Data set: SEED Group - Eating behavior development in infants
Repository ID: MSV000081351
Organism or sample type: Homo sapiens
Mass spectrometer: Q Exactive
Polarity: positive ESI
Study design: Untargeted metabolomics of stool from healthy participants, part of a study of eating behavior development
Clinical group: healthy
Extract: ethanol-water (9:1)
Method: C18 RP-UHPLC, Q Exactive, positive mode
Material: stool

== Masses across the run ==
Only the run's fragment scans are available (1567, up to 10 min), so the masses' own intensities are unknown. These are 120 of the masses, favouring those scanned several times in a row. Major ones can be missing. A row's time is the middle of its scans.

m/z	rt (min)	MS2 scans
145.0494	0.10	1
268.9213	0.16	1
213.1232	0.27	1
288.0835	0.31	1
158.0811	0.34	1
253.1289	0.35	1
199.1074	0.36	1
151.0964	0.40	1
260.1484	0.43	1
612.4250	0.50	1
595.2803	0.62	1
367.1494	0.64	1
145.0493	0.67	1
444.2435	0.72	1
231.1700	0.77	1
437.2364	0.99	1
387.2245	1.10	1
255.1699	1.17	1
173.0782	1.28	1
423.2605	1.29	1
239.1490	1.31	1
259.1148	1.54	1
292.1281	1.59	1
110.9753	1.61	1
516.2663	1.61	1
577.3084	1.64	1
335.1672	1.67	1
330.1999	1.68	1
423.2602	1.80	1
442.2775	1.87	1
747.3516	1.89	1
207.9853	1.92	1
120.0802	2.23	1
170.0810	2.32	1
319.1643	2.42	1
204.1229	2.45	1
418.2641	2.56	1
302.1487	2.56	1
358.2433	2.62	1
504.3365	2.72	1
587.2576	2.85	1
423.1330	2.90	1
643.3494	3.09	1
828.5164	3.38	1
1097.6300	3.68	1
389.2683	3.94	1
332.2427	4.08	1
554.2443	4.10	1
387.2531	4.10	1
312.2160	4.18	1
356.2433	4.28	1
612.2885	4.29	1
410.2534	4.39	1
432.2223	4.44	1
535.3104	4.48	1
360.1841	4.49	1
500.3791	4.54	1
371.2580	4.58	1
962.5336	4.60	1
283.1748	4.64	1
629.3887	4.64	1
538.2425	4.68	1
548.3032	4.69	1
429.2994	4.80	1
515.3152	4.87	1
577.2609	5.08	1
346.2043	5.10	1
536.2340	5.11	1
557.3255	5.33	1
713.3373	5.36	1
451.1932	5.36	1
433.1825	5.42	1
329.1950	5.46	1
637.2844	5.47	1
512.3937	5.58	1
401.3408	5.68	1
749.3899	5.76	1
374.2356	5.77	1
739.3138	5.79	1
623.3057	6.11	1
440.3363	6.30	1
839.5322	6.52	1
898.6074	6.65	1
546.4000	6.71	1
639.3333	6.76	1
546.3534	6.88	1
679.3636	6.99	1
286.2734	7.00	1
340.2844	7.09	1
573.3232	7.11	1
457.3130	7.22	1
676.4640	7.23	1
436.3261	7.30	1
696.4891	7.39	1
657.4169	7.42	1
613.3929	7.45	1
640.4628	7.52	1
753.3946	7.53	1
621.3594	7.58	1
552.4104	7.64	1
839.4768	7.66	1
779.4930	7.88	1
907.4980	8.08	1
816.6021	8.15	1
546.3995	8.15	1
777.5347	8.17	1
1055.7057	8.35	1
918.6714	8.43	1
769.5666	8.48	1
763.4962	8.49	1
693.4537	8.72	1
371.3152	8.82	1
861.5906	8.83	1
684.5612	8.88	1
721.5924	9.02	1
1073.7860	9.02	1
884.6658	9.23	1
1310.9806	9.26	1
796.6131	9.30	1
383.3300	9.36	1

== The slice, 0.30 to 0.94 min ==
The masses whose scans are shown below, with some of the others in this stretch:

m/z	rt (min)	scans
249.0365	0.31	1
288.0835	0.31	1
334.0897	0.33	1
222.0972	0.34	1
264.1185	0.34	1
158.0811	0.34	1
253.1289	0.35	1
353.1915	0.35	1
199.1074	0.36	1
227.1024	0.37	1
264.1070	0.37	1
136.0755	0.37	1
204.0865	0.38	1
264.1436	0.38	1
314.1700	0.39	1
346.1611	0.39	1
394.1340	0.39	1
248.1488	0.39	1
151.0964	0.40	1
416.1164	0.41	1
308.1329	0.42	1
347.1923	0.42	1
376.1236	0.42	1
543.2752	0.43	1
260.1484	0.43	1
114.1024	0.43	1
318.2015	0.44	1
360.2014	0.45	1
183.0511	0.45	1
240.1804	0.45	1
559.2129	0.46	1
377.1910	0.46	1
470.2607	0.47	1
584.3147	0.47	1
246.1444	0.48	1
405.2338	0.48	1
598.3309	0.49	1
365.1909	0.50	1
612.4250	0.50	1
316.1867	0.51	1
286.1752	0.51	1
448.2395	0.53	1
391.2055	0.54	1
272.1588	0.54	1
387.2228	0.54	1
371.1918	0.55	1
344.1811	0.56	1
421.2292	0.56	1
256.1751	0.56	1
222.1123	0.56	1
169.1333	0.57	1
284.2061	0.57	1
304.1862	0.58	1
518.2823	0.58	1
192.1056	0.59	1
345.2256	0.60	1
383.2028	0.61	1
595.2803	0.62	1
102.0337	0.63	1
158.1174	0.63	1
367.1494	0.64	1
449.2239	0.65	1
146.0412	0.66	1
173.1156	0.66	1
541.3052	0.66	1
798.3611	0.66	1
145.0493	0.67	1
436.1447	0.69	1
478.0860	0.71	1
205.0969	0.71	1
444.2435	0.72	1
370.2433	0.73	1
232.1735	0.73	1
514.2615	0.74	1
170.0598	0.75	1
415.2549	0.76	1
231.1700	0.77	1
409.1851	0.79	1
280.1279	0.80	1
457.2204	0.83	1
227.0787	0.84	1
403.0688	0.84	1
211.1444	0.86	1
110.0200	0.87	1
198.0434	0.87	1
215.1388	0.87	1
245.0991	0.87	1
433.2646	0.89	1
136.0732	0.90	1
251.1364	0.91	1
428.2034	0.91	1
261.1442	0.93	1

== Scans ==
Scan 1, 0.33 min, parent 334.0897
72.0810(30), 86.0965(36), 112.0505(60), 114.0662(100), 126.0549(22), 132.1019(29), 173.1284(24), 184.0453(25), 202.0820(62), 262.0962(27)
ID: Fragments with one fitting formula: 173.1284 C8H17N2O2+, 132.1019 C6H14NO2+, 126.0549 C6H8NO2+, 112.0505 C4H6N3O+, 86.0965 C5H12N+, 72.0810 C4H10N+.

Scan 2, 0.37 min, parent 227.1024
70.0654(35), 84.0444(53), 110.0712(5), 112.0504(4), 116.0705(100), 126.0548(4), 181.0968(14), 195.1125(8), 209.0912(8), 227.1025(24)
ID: Level 2: PyroGlu-Pro | C10H14N2O4 | [M+H]+ | O=C1CCC(C(=O)N2CCCC2C(=O)O)N1. Belongs to Organic acids and derivatives / Carboxylic acids and derivatives.
Peak assignments: m/z 70.0654 C4H8N+ pyrrolinium (proline/pyrrolidine immonium); m/z 84.0444 C4H6NO+ (*C1CCC(=O)N1); m/z 116.0705 C5H10NO2+; m/z 181.0968 C9H13N2O2+ (CH2O2 lost); m/z 209.0912 C10H13N2O3+ (H2O lost); m/z 227.1025 C10H15N2O4+ (precursor)

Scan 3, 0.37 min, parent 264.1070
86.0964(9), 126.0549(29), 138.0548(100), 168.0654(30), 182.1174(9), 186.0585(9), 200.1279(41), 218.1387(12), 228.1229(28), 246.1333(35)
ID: Likely formula C10H17NO7 ([M+H]+, ion C10H18NO7+). Confidence 0.72.
Structure candidates for C10H17NO7 [M+H]+, most likely first: CC(=O)NC1C(O)OC(COC(C)=O)C(O)C1O, p=0.19; CC(=O)NC1C(O)OC(CO)C(OC(C)=O)C1O, p=0.16; CC(=O)OC1C(CO)OC(O)C(N)C1OC(C)=O, p=0.03; other, p=0.62
Peak assignments: m/z 86.0964 C5H12N+; m/z 126.0549 C6H8NO2+; m/z 138.0548 C7H8NO2+; m/z 168.0654 C8H10NO3+

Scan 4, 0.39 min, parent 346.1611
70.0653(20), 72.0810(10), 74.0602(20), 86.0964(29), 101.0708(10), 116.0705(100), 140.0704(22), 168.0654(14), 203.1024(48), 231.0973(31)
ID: [M+H]+ of C14H23N3O7; probably Thr-Glu-Pro, CC(O)C(N)C(=O)NC(CCC(=O)O)C(=O)N1CCCC1C(=O)O or a near isomer. Confidence 0.74. Likely class: Carboxylic acids and derivatives.
Peak assignments: m/z 70.0653 C4H8N+; m/z 72.0810 C4H10N+; m/z 74.0602 C3H8NO+; m/z 86.0964 C5H12N+; m/z 101.0708 C4H9N2O+; m/z 116.0705 C5H10NO2+; m/z 140.0704 C7H10NO2+; m/z 168.0654 C8H10NO3+; m/z 203.1024 C8H15N2O4+; m/z 231.0973 C9H15N2O5+

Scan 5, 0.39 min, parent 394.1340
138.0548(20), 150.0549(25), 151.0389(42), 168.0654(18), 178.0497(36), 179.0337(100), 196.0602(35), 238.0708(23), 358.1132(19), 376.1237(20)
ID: Ion formula C15H24NO11+; adduct and structure open. Confidence 1.00.
Peak assignments: m/z 138.0548 C7H8NO2+; m/z 150.0549 C8H8NO2+; m/z 151.0389 C8H7O3+; m/z 168.0654 C8H10NO3+; m/z 178.0497 C9H8NO3+; m/z 179.0337 C9H7O4+; m/z 196.0602 C9H10NO4+; m/z 358.1132 C15H20NO9+ (2 H2O lost); m/z 376.1237 C15H22NO10+ (H2O lost)

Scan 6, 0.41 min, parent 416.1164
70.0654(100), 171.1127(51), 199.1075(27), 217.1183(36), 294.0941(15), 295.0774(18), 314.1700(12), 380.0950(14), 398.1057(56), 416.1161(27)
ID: Tentatively CC(=O)NC1C(O)CC(O)(C(=O)O)OC1C(OC(C)=O)C(O)COC(C)=O or a related isomer (C15H23NO11, [M+Na]+). This ion alone may not settle the call. Confidence 0.51.
Peak assignments: m/z 70.0654 C4H8N+; m/z 294.0941 C12H17NNaO6+; m/z 295.0774 C12H16NaO7+; m/z 398.1057 C15H21NNaO10+ (H2O lost); m/z 416.1161 C15H23NNaO11+ (precursor)

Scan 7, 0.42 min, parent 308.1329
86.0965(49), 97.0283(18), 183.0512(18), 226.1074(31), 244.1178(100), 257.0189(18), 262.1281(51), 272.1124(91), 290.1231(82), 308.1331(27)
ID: Likely formula C12H21NO8 ([M+H]+, ion C12H22NO8+). Confidence 0.96. Likely class: Carboxylic acids and derivatives.
Structure candidates for C12H21NO8 [M+H]+, most likely first: CC(C)CC(NC(=O)C1OC(O)C(O)C(O)C1O)C(=O)O (in silico), p=0.10; other, p=0.90
Peak assignments: m/z 86.0965 C5H12N+; m/z 97.0283 C5H5O2+; m/z 226.1074 C11H16NO4+; m/z 244.1178 C11H18NO5+ (CH2O2 + H2O lost); m/z 262.1281 C11H20NO6+ (CH2O2 lost); m/z 272.1124 C12H18NO6+ (2 H2O lost); m/z 290.1231 C12H20NO7+ (H2O lost); m/z 308.1331 C12H22NO8+ (precursor)

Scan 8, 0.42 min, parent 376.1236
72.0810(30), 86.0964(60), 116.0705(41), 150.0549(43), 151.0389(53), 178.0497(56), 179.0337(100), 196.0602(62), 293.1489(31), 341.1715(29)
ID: Ion formula C15H22NO10+; adduct and structure open. Confidence 1.00.
Peak assignments: m/z 72.0810 C4H10N+; m/z 86.0964 C5H12N+; m/z 116.0705 C5H10NO2+; m/z 150.0549 C8H8NO2+; m/z 151.0389 C8H7O3+; m/z 178.0497 C9H8NO3+; m/z 179.0337 C9H7O4+; m/z 196.0602 C9H10NO4+

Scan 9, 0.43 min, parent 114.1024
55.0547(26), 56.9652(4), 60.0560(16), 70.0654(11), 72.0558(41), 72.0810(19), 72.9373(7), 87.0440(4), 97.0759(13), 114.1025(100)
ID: Likely formula C5H11N3 ([M+H]+, ion C5H12N3+). Confidence 0.90.
Structure candidates for C5H11N3 [M+H]+, most likely first: 2-but-3-enylguanidine, C=CCCN=C(N)N, p=0.05; pyrrolidine-1-carboximidamide, N=C(N)N1CCCC1, p=0.05; 4,5,6,7-tetrahydro-1H-1,3-diazepin-2-amine, NC1=NCCCCN1, p=0.03; other, p=0.87
Peak assignments: m/z 55.0547 C4H7+ (CH5N3 lost); m/z 70.0654 C4H8N+ (CH4N2 lost); m/z 72.0810 C4H10N+ (CH2N2 lost); m/z 97.0759 C5H9N2+ (NH3 lost); m/z 114.1025 C5H12N3+ (precursor)

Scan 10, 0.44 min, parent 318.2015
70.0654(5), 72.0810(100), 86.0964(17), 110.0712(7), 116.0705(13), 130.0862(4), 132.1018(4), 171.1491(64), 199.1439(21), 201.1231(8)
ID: Likely formula C14H27N3O5 ([M+H]+, ion C14H28N3O5+). Confidence 0.95.
Peak assignments: m/z 70.0654 C4H8N+; m/z 72.0810 C4H10N+; m/z 86.0964 C5H12N+; m/z 110.0712 C5H8N3+; m/z 116.0705 C5H10NO2+; m/z 130.0862 C6H12NO2+; m/z 132.1018 C6H14NO2+; m/z 171.1491 C9H19N2O+; m/z 199.1439 C10H19N2O2+; m/z 201.1231 C9H17N2O3+

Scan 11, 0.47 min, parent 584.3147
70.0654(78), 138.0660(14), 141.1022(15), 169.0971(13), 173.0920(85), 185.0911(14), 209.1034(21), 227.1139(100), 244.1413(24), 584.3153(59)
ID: Fragments with one fitting formula: 173.0920 C7H13N2O3+, 169.0971 C8H13N2O2+, 141.1022 C7H13N2O+, 138.0660 C6H8N3O+, 70.0654 C4H8N+.

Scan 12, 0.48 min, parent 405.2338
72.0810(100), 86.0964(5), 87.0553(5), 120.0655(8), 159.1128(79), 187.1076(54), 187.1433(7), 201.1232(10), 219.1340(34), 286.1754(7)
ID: Likely formula C17H32N4O7 ([M+H]+, ion C17H33N4O7+). Confidence 0.99.
Peak assignments: m/z 72.0810 C4H10N+; m/z 86.0964 C5H12N+; m/z 87.0553 C3H7N2O+; m/z 120.0655 C4H10NO3+; m/z 159.1128 C7H15N2O2+; m/z 187.1076 C8H15N2O3+; m/z 187.1433 C9H19N2O2+; m/z 201.1232 C9H17N2O3+; m/z 219.1340 C9H19N2O4+; m/z 286.1754 C13H24N3O4+

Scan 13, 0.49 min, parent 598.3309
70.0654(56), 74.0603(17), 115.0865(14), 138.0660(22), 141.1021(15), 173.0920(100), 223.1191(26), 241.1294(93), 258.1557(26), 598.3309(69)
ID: Fragments with one fitting formula: 173.0920 C7H13N2O3+, 141.1021 C7H13N2O+, 138.0660 C6H8N3O+, 115.0865 C5H11N2O+, 74.0603 C3H8NO+, 70.0654 C4H8N+.

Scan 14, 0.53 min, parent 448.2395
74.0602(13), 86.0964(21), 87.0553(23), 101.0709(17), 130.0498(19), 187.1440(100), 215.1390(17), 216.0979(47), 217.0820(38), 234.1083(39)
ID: Likely formula C18H33N5O8 ([M+H]+, ion C18H34N5O8+). Confidence 0.94. Likely class: Polypeptides.
Structure candidates for C18H33N5O8 [M+H]+, most likely first: CCC(C)C(NC(=O)C(N)C(C)O)C(=O)NC(CC(N)=O)C(=O)NC(C(=O)O)C(C)O (in silico), p=0.07; CC(C)CC(NC(=O)C(N)C(C)O)C(=O)NC(CC(N)=O)C(=O)NC(C(=O)O)C(C)O (in silico), p=0.04; other, p=0.89
Peak assignments: m/z 74.0602 C3H8NO+; m/z 86.0964 C5H12N+; m/z 87.0553 C3H7N2O+; m/z 101.0709 C4H9N2O+; m/z 130.0498 C5H8NO3+; m/z 187.1440 C9H19N2O2+; m/z 215.1390 C10H19N2O3+; m/z 216.0979 C8H14N3O4+; m/z 217.0820 C8H13N2O5+; m/z 234.1083 C8H16N3O5+

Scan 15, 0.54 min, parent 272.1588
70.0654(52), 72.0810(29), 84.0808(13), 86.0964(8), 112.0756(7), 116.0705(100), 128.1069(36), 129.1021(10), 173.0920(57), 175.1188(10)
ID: Ion formula C12H22N3O4+; adduct and structure open. Confidence 1.00.
Peak assignments: m/z 70.0654 C4H8N+; m/z 72.0810 C4H10N+; m/z 84.0808 C5H10N+; m/z 86.0964 C5H12N+; m/z 112.0756 C6H10NO+; m/z 116.0705 C5H10NO2+; m/z 128.1069 C7H14NO+; m/z 129.1021 C6H13N2O+; m/z 173.0920 C7H13N2O3+ (C5H9NO lost)

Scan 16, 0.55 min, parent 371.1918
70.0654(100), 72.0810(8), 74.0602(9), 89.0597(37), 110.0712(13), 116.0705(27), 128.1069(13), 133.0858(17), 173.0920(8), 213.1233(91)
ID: Likely formula C16H26N4O6 ([M+H]+, ion C16H27N4O6+). Confidence 0.99. Likely class: Polypeptides.
Structure candidates for C16H26N4O6 [M+H]+, most likely first: CC(O)C(N)C(=O)NCC(=O)N1CCCC1C(=O)N1CCCC1C(=O)O (in silico), p=0.12; other, p=0.88
Peak assignments: m/z 70.0654 C4H8N+; m/z 72.0810 C4H10N+; m/z 74.0602 C3H8NO+; m/z 89.0597 C4H9O2+; m/z 110.0712 C5H8N3+; m/z 116.0705 C5H10NO2+; m/z 128.1069 C7H14NO+; m/z 173.0920 C7H13N2O3+; m/z 213.1233 C10H17N2O3+

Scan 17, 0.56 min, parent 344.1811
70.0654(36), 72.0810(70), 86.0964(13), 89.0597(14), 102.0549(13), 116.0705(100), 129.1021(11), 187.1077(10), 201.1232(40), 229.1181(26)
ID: Likely formula C15H25N3O6 ([M+H]+, ion C15H26N3O6+). Confidence 0.97.
Structure candidates for C15H25N3O6 [M+H]+, most likely first: Val-Glu-Pro, CC(C)C(N)C(=O)NC(CCC(=O)O)C(=O)N1CCCC1C(=O)O, p=0.38; Glu-Val-Pro, CC(C)C(NC(=O)C(N)CCC(=O)O)C(=O)N1CCCC1C(=O)O, p=0.11; other, p=0.51
Peak assignments: m/z 70.0654 C4H8N+; m/z 72.0810 C4H10N+; m/z 86.0964 C5H12N+; m/z 89.0597 C4H9O2+; m/z 102.0549 C4H8NO2+; m/z 116.0705 C5H10NO2+; m/z 129.1021 C6H13N2O+; m/z 187.1077 C8H15N2O3+; m/z 201.1232 C9H17N2O3+; m/z 229.1181 C10H17N2O4+

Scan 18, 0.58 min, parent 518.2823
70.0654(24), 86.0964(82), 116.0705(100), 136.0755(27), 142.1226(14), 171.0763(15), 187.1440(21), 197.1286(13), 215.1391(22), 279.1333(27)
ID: Fragments with one fitting formula: 171.0763 C7H11N2O3+, 142.1226 C8H16NO+, 116.0705 C5H10NO2+, 86.0964 C5H12N+, 70.0654 C4H8N+.

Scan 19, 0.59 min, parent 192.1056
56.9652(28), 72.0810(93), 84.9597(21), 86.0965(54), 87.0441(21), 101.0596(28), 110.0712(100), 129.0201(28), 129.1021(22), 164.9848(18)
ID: Fragments with one fitting formula: 129.1021 C6H13N2O+, 101.0596 C5H9O2+, 87.0441 C4H7O2+, 86.0965 C5H12N+, 72.0810 C4H10N+.

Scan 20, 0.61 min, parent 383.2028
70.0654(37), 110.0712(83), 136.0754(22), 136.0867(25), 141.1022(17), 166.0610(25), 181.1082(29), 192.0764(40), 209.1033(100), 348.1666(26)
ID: Ion formula probably C16H27N6O5+. Confidence 0.53.
Peak assignments: m/z 70.0654 C4H8N+; m/z 110.0712 C5H8N3+; m/z 136.0754 C8H10NO+; m/z 136.0867 C7H10N3+; m/z 141.1022 C7H13N2O+; m/z 166.0610 C7H8N3O2+; m/z 181.1082 C8H13N4O+; m/z 192.0764 C9H10N3O2+; m/z 209.1033 C9H13N4O2+; m/z 348.1666 C16H22N5O4+ (H2O + NH3 lost)

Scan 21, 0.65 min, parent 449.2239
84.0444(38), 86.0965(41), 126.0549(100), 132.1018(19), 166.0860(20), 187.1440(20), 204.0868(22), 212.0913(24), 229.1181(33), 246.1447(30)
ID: Likely formula C18H32N4O9 ([M+H]+, ion C18H33N4O9+). Confidence 0.92.
Structure candidates for C18H32N4O9 [M+H]+, most likely first: CC(=O)NC1C(NC(=O)CC(N)C(=O)NC(CC(C)C)C(=O)O)OC(CO)C(O)C1O (in silico), p=0.10; CCC(C)C(NC(=O)C(N)CC(=O)NC1OC(CO)C(O)C(O)C1NC(C)=O)C(=O)O (in silico), p=0.03; other, p=0.87
Peak assignments: m/z 84.0444 C4H6NO+; m/z 86.0965 C5H12N+; m/z 126.0549 C6H8NO2+; m/z 132.1018 C6H14NO2+; m/z 166.0860 C9H12NO2+; m/z 187.1440 C9H19N2O2+; m/z 204.0868 C8H14NO5+; m/z 212.0913 C10H14NO4+; m/z 229.1181 C10H17N2O4+; m/z 246.1447 C10H20N3O4+

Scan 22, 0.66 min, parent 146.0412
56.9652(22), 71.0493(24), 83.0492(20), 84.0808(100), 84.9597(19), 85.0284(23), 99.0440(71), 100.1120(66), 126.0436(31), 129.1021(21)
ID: Fragments with one fitting formula: 99.0440 C5H7O2+, 85.0284 C4H5O2+, 83.0492 C5H7O+, 71.0493 C4H7O+.

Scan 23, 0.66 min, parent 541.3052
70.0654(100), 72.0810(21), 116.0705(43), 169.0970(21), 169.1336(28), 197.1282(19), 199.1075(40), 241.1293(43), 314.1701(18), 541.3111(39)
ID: Fragments with one fitting formula: 169.1336 C9H17N2O+, 116.0705 C5H10NO2+, 72.0810 C4H10N+, 70.0654 C4H8N+. Formula candidates: C26H45N4O6S+ 0.11.

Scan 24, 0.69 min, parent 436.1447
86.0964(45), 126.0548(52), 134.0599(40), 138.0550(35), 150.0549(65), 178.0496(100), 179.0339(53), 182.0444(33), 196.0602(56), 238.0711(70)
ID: Ion formula C17H26NO12+; adduct and structure open. Confidence 1.00.
Peak assignments: m/z 86.0964 C5H12N+; m/z 126.0548 C6H8NO2+; m/z 134.0599 C8H8NO+; m/z 138.0550 C7H8NO2+; m/z 150.0549 C8H8NO2+; m/z 178.0496 C9H8NO3+; m/z 179.0339 C9H7O4+; m/z 182.0444 C8H8NO4+; m/z 196.0602 C9H10NO4+; m/z 238.0711 C11H12NO5+

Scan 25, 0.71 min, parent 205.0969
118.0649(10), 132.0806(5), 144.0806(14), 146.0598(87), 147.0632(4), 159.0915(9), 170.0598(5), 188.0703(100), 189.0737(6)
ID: Level 2: Tryptophan | C11H12N2O2 | [M+H]+ | NC(Cc1c[nH]c2ccccc12)C(=O)O The isomer O=C(O)CNCc1c[nH]c2ccccc12 fits about as well.
Peak assignments: m/z 118.0649 C8H8N+ (C3H5NO2 lost); m/z 132.0806 C9H10N+ (C2H3NO2 lost); m/z 144.0806 C10H10N+ (CH3NO2 lost); m/z 146.0598 C9H8NO+ (C2H5NO lost); m/z 159.0915 C10H11N2+ (CH2O2 lost); m/z 170.0598 C11H8NO+ (H2O + NH3 lost); m/z 188.0703 C11H10NO2+ (NH3 lost)

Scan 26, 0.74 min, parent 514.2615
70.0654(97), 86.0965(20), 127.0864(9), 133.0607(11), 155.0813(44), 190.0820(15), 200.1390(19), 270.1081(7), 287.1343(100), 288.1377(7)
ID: Likely formula C21H35N7O8 ([M+H]+, ion C21H36N7O8+). Confidence 0.99. Likely class: Polypeptides.
Peak assignments: m/z 70.0654 C4H8N+; m/z 86.0965 C5H12N+; m/z 127.0864 C6H11N2O+; m/z 133.0607 C4H9N2O3+; m/z 155.0813 C7H11N2O2+; m/z 190.0820 C6H12N3O4+; m/z 200.1390 C9H18N3O2+; m/z 270.1081 C11H16N3O5+; m/z 287.1343 C11H19N4O5+

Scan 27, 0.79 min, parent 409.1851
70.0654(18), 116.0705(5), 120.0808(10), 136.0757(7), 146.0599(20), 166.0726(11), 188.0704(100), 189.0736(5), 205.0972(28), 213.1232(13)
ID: Appears at about the same time as scan 25, and together they fit one molecule, C11H12N2O2, as [M+H]+ there and [2M+H]+ here. From this scan alone: Fragments with one fitting formula: 136.0757 C8H10NO+, 120.0808 C8H10N+, 70.0654 C4H8N+. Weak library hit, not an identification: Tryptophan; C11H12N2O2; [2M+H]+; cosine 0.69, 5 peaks.

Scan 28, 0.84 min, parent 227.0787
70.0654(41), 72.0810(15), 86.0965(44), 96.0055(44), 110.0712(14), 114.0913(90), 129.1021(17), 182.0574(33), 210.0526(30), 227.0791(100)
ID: Ion formula probably C11H12N2NaO2+. Confidence 0.53.
Peak assignments: m/z 70.0654 C4H8N+; m/z 96.0055 C2H3NNaO2+; m/z 182.0574 C10H9NNaO+ (CH3NO lost); m/z 210.0526 C11H9NNaO2+ (NH3 lost); m/z 227.0791 C11H12N2NaO2+ (precursor)

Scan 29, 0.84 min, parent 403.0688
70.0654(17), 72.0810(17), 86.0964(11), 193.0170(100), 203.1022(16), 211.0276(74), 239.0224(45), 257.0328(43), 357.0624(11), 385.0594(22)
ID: Neutral losses: H2O to 385.0594, CH2O2 to 357.0624. Fragments with one fitting formula: 86.0964 C5H12N+, 72.0810 C4H10N+, 70.0654 C4H8N+. Formula candidates: C19H16ClN2O6+ 0.41.

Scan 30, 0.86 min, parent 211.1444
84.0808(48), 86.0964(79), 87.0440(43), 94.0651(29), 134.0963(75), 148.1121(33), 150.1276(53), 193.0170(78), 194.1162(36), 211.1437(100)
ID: Ion formula probably C11H19N2O2+. Confidence 0.57.
Peak assignments: m/z 84.0808 C5H10N+; m/z 86.0964 C5H12N+; m/z 87.0440 C4H7O2+; m/z 94.0651 C6H8N+; m/z 134.0963 C9H12N+ (C2H7NO2 lost); m/z 148.1121 C10H14N+ (CH5NO2 lost); m/z 150.1276 C10H16N+ (CH3NO2 lost); m/z 211.1437 C11H19N2O2+ (precursor)

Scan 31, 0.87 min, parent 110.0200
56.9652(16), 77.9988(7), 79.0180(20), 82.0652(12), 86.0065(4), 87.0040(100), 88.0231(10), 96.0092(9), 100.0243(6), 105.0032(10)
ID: Reads as inorganic or metal-containing ion. A better scan would help confirm this. Confidence 0.89.

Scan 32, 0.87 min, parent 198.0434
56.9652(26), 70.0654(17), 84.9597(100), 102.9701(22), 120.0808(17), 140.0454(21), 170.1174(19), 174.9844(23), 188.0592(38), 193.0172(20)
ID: Reads as calcium adduct ion (CaC7H12NO3+). Confidence 0.58.

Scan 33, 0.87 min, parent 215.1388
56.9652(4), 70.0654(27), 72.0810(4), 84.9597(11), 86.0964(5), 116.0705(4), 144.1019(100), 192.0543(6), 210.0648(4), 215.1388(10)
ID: Likely formula C10H18N2O3 ([M+H]+, ion C10H19N2O3+). Confidence 0.82. Likely class: Carboxylic acids and derivatives.
Peak assignments: m/z 70.0654 C4H8N+; m/z 86.0964 C5H12N+; m/z 144.1019 C7H14NO2+ (C3H5NO lost); m/z 215.1388 C10H19N2O3+ (precursor)

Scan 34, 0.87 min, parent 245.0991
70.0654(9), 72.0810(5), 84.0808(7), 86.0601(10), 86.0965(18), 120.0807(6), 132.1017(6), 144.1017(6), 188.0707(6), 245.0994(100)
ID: Fragments with one fitting formula: 120.0807 C8H10N+, 86.0965 C5H12N+, 86.0601 C4H8NO+, 84.0808 C5H10N+, 72.0810 C4H10N+.

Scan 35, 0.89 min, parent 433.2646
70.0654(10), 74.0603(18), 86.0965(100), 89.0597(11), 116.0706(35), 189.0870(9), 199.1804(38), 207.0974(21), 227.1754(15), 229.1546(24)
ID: Likely formula C19H36N4O7 ([M+H]+, ion C19H37N4O7+). Confidence 0.99. Likely class: Polypeptides.
Peak assignments: m/z 70.0654 C4H8N+; m/z 74.0603 C3H8NO+; m/z 86.0965 C5H12N+; m/z 89.0597 C4H9O2+; m/z 116.0706 C5H10NO2+; m/z 189.0870 C7H13N2O4+; m/z 199.1804 C11H23N2O+; m/z 207.0974 C7H15N2O5+; m/z 227.1754 C12H23N2O2+; m/z 229.1546 C11H21N2O3+

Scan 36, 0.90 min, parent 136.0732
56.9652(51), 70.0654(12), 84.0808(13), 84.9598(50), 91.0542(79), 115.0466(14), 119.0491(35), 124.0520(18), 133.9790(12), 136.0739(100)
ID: Ion formula C6H11NNaO+; adduct and structure open. This ion alone may not settle the call.

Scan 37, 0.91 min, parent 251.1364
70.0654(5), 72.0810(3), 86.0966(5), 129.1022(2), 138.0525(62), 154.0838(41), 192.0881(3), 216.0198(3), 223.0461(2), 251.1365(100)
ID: Likely formula C11H20N2O3 ([M+Na]+, ion C11H20N2NaO3+). Confidence 0.94. Likely class: Carboxylic acids and derivatives.
Structure candidates for C11H20N2O3 [M+Na]+, most likely first: H-Ile-Pro-OH, CCC(C)C(N)C(=O)N1CCCC1C(=O)O, p=0.12; Leucylproline, CC(C)CC(N)C(=O)N1CCCC1C(=O)O, p=0.11; other, p=0.77
Peak assignments: m/z 70.0654 C4H8N+; m/z 72.0810 C4H10N+; m/z 86.0966 C5H12N+; m/z 138.0525 C5H9NNaO2+; m/z 154.0838 C6H13NNaO2+ (C5H7NO lost); m/z 251.1365 C11H20N2NaO3+ (precursor)

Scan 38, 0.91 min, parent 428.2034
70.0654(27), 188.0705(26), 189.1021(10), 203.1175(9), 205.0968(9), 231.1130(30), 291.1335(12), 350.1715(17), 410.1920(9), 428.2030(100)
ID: Neutral losses: H2O to 410.1920. Fragments with one fitting formula: 70.0654 C4H8N+. Formula candidates: C19H30N3O8+ 0.23.

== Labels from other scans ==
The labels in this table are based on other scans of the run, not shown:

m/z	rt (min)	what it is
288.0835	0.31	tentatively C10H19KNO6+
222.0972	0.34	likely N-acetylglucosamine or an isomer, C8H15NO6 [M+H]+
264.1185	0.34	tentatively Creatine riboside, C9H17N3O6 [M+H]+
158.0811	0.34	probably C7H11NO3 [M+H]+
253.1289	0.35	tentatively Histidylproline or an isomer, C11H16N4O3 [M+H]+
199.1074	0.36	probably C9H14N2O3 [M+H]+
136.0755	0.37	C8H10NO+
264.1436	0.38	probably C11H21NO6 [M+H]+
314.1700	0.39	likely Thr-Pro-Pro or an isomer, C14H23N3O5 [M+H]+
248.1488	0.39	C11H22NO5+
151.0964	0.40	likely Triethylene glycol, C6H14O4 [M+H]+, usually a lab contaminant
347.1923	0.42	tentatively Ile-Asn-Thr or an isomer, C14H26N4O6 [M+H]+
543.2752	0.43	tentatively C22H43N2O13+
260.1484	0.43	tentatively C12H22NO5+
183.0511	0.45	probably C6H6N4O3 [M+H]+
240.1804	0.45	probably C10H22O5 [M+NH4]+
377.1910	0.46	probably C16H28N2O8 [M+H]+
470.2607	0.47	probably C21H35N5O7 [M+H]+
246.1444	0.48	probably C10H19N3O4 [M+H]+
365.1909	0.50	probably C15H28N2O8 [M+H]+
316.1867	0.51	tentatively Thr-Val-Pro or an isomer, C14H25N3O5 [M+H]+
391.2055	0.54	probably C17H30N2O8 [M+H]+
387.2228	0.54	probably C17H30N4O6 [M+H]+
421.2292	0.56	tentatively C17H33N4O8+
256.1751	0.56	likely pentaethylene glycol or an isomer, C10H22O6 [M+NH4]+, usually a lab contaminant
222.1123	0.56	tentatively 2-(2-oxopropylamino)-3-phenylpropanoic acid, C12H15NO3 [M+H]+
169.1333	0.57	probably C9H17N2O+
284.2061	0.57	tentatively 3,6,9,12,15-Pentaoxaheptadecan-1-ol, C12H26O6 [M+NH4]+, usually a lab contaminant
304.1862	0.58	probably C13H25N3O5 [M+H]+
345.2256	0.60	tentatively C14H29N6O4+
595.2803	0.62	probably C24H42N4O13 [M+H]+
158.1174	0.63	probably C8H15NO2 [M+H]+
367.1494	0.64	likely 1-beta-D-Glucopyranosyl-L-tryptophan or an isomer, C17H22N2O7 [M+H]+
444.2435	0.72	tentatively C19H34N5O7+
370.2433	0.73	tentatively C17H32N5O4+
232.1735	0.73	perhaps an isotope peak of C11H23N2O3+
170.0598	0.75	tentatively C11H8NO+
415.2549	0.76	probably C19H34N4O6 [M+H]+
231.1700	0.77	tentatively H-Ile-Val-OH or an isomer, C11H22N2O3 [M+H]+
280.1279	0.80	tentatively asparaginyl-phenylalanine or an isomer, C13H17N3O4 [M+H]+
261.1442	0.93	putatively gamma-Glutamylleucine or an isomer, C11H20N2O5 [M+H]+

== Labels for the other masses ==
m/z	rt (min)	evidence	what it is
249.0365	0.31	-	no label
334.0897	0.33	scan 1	no label
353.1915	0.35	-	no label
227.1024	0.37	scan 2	putatively PyroGlu-Pro, C10H14N2O4 [M+H]+
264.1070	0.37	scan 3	probably C10H17NO7 [M+H]+
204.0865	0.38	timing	probably [M+H-H2O]+ of the molecule that gives 222.0972 (likely N-acetylglucosamine or an isomer)
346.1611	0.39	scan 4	likely Thr-Glu-Pro or an isomer, C14H23N3O7 [M+H]+
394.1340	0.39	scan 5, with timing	probably [M+H]+ of the molecule that gives 416.1164 (C15H23NO11)
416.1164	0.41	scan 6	tentatively CC(=O)NC1C(O)CC(O)(C(=O)O)OC1C(OC(C)=O)C(O)COC(C)=O or an isomer, C15H23NO11 [M+Na]+
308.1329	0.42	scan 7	probably C12H21NO8 [M+H]+
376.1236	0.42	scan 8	C15H22NO10+
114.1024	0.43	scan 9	probably C5H11N3 [M+H]+
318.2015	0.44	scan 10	probably C14H27N3O5 [M+H]+
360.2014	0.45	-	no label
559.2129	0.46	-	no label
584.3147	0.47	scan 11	no label
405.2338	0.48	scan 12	probably C17H32N4O7 [M+H]+
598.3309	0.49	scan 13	no label
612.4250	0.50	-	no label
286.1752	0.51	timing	probably [M+H-H2O]+ of the molecule that gives 304.1862 (C13H25N3O5)
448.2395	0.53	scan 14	probably C18H33N5O8 [M+H]+
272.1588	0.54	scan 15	C12H22N3O4+
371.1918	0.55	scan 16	probably C16H26N4O6 [M+H]+
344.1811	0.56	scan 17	probably C15H25N3O6 [M+H]+
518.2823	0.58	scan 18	no label
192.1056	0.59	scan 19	no label
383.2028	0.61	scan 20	tentatively C16H27N6O5+
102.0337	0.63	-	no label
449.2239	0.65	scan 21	probably C18H32N4O9 [M+H]+
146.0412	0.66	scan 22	no label
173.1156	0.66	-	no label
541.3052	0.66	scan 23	no label
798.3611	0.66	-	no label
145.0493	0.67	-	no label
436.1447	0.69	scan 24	C17H26NO12+
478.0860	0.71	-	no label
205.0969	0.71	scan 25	putatively Tryptophan or an isomer, C11H12N2O2 [M+H]+
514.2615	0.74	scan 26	probably C21H35N7O8 [M+H]+
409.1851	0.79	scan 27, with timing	probably [2M+H]+ of the molecule that gives 205.0969 (putatively Tryptophan or an isomer)
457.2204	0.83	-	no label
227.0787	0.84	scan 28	tentatively C11H12N2NaO2+
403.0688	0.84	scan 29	no label
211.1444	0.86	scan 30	tentatively C11H19N2O2+
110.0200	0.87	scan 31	probably an inorganic or metal-containing ion
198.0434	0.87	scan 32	probably a calcium adduct ion
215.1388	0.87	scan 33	probably C10H18N2O3 [M+H]+
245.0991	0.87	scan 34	no label
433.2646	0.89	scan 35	probably C19H36N4O7 [M+H]+
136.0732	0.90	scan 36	probably C6H11NNaO+
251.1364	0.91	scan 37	probably C11H20N2O3 [M+Na]+
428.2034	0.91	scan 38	no label

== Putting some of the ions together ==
- At 0.34 min, 2 masses probably come from one molecule, likely N-acetylglucosamine or an isomer (C8H15NO6): 222.0972 [M+H]+ and 204.0865 [M+H-H2O]+.
- At 0.41 min, 2 masses probably come from one molecule, tentatively CC(=O)NC1C(O)CC(O)(C(=O)O)OC1C(OC(C)=O)C(O)COC(C)=O or an isomer (C15H23NO11): 416.1164 [M+Na]+ and 394.1340 [M+H]+.
- At 0.58 min, 2 masses probably come from one molecule, C13H25N3O5: 304.1862 [M+H]+ and 286.1752 [M+H-H2O]+.
- At 0.71 min, 2 masses probably come from one molecule, putatively Tryptophan or an isomer (C11H12N2O2): 205.0969 [M+H]+ and 409.1851 [2M+H]+.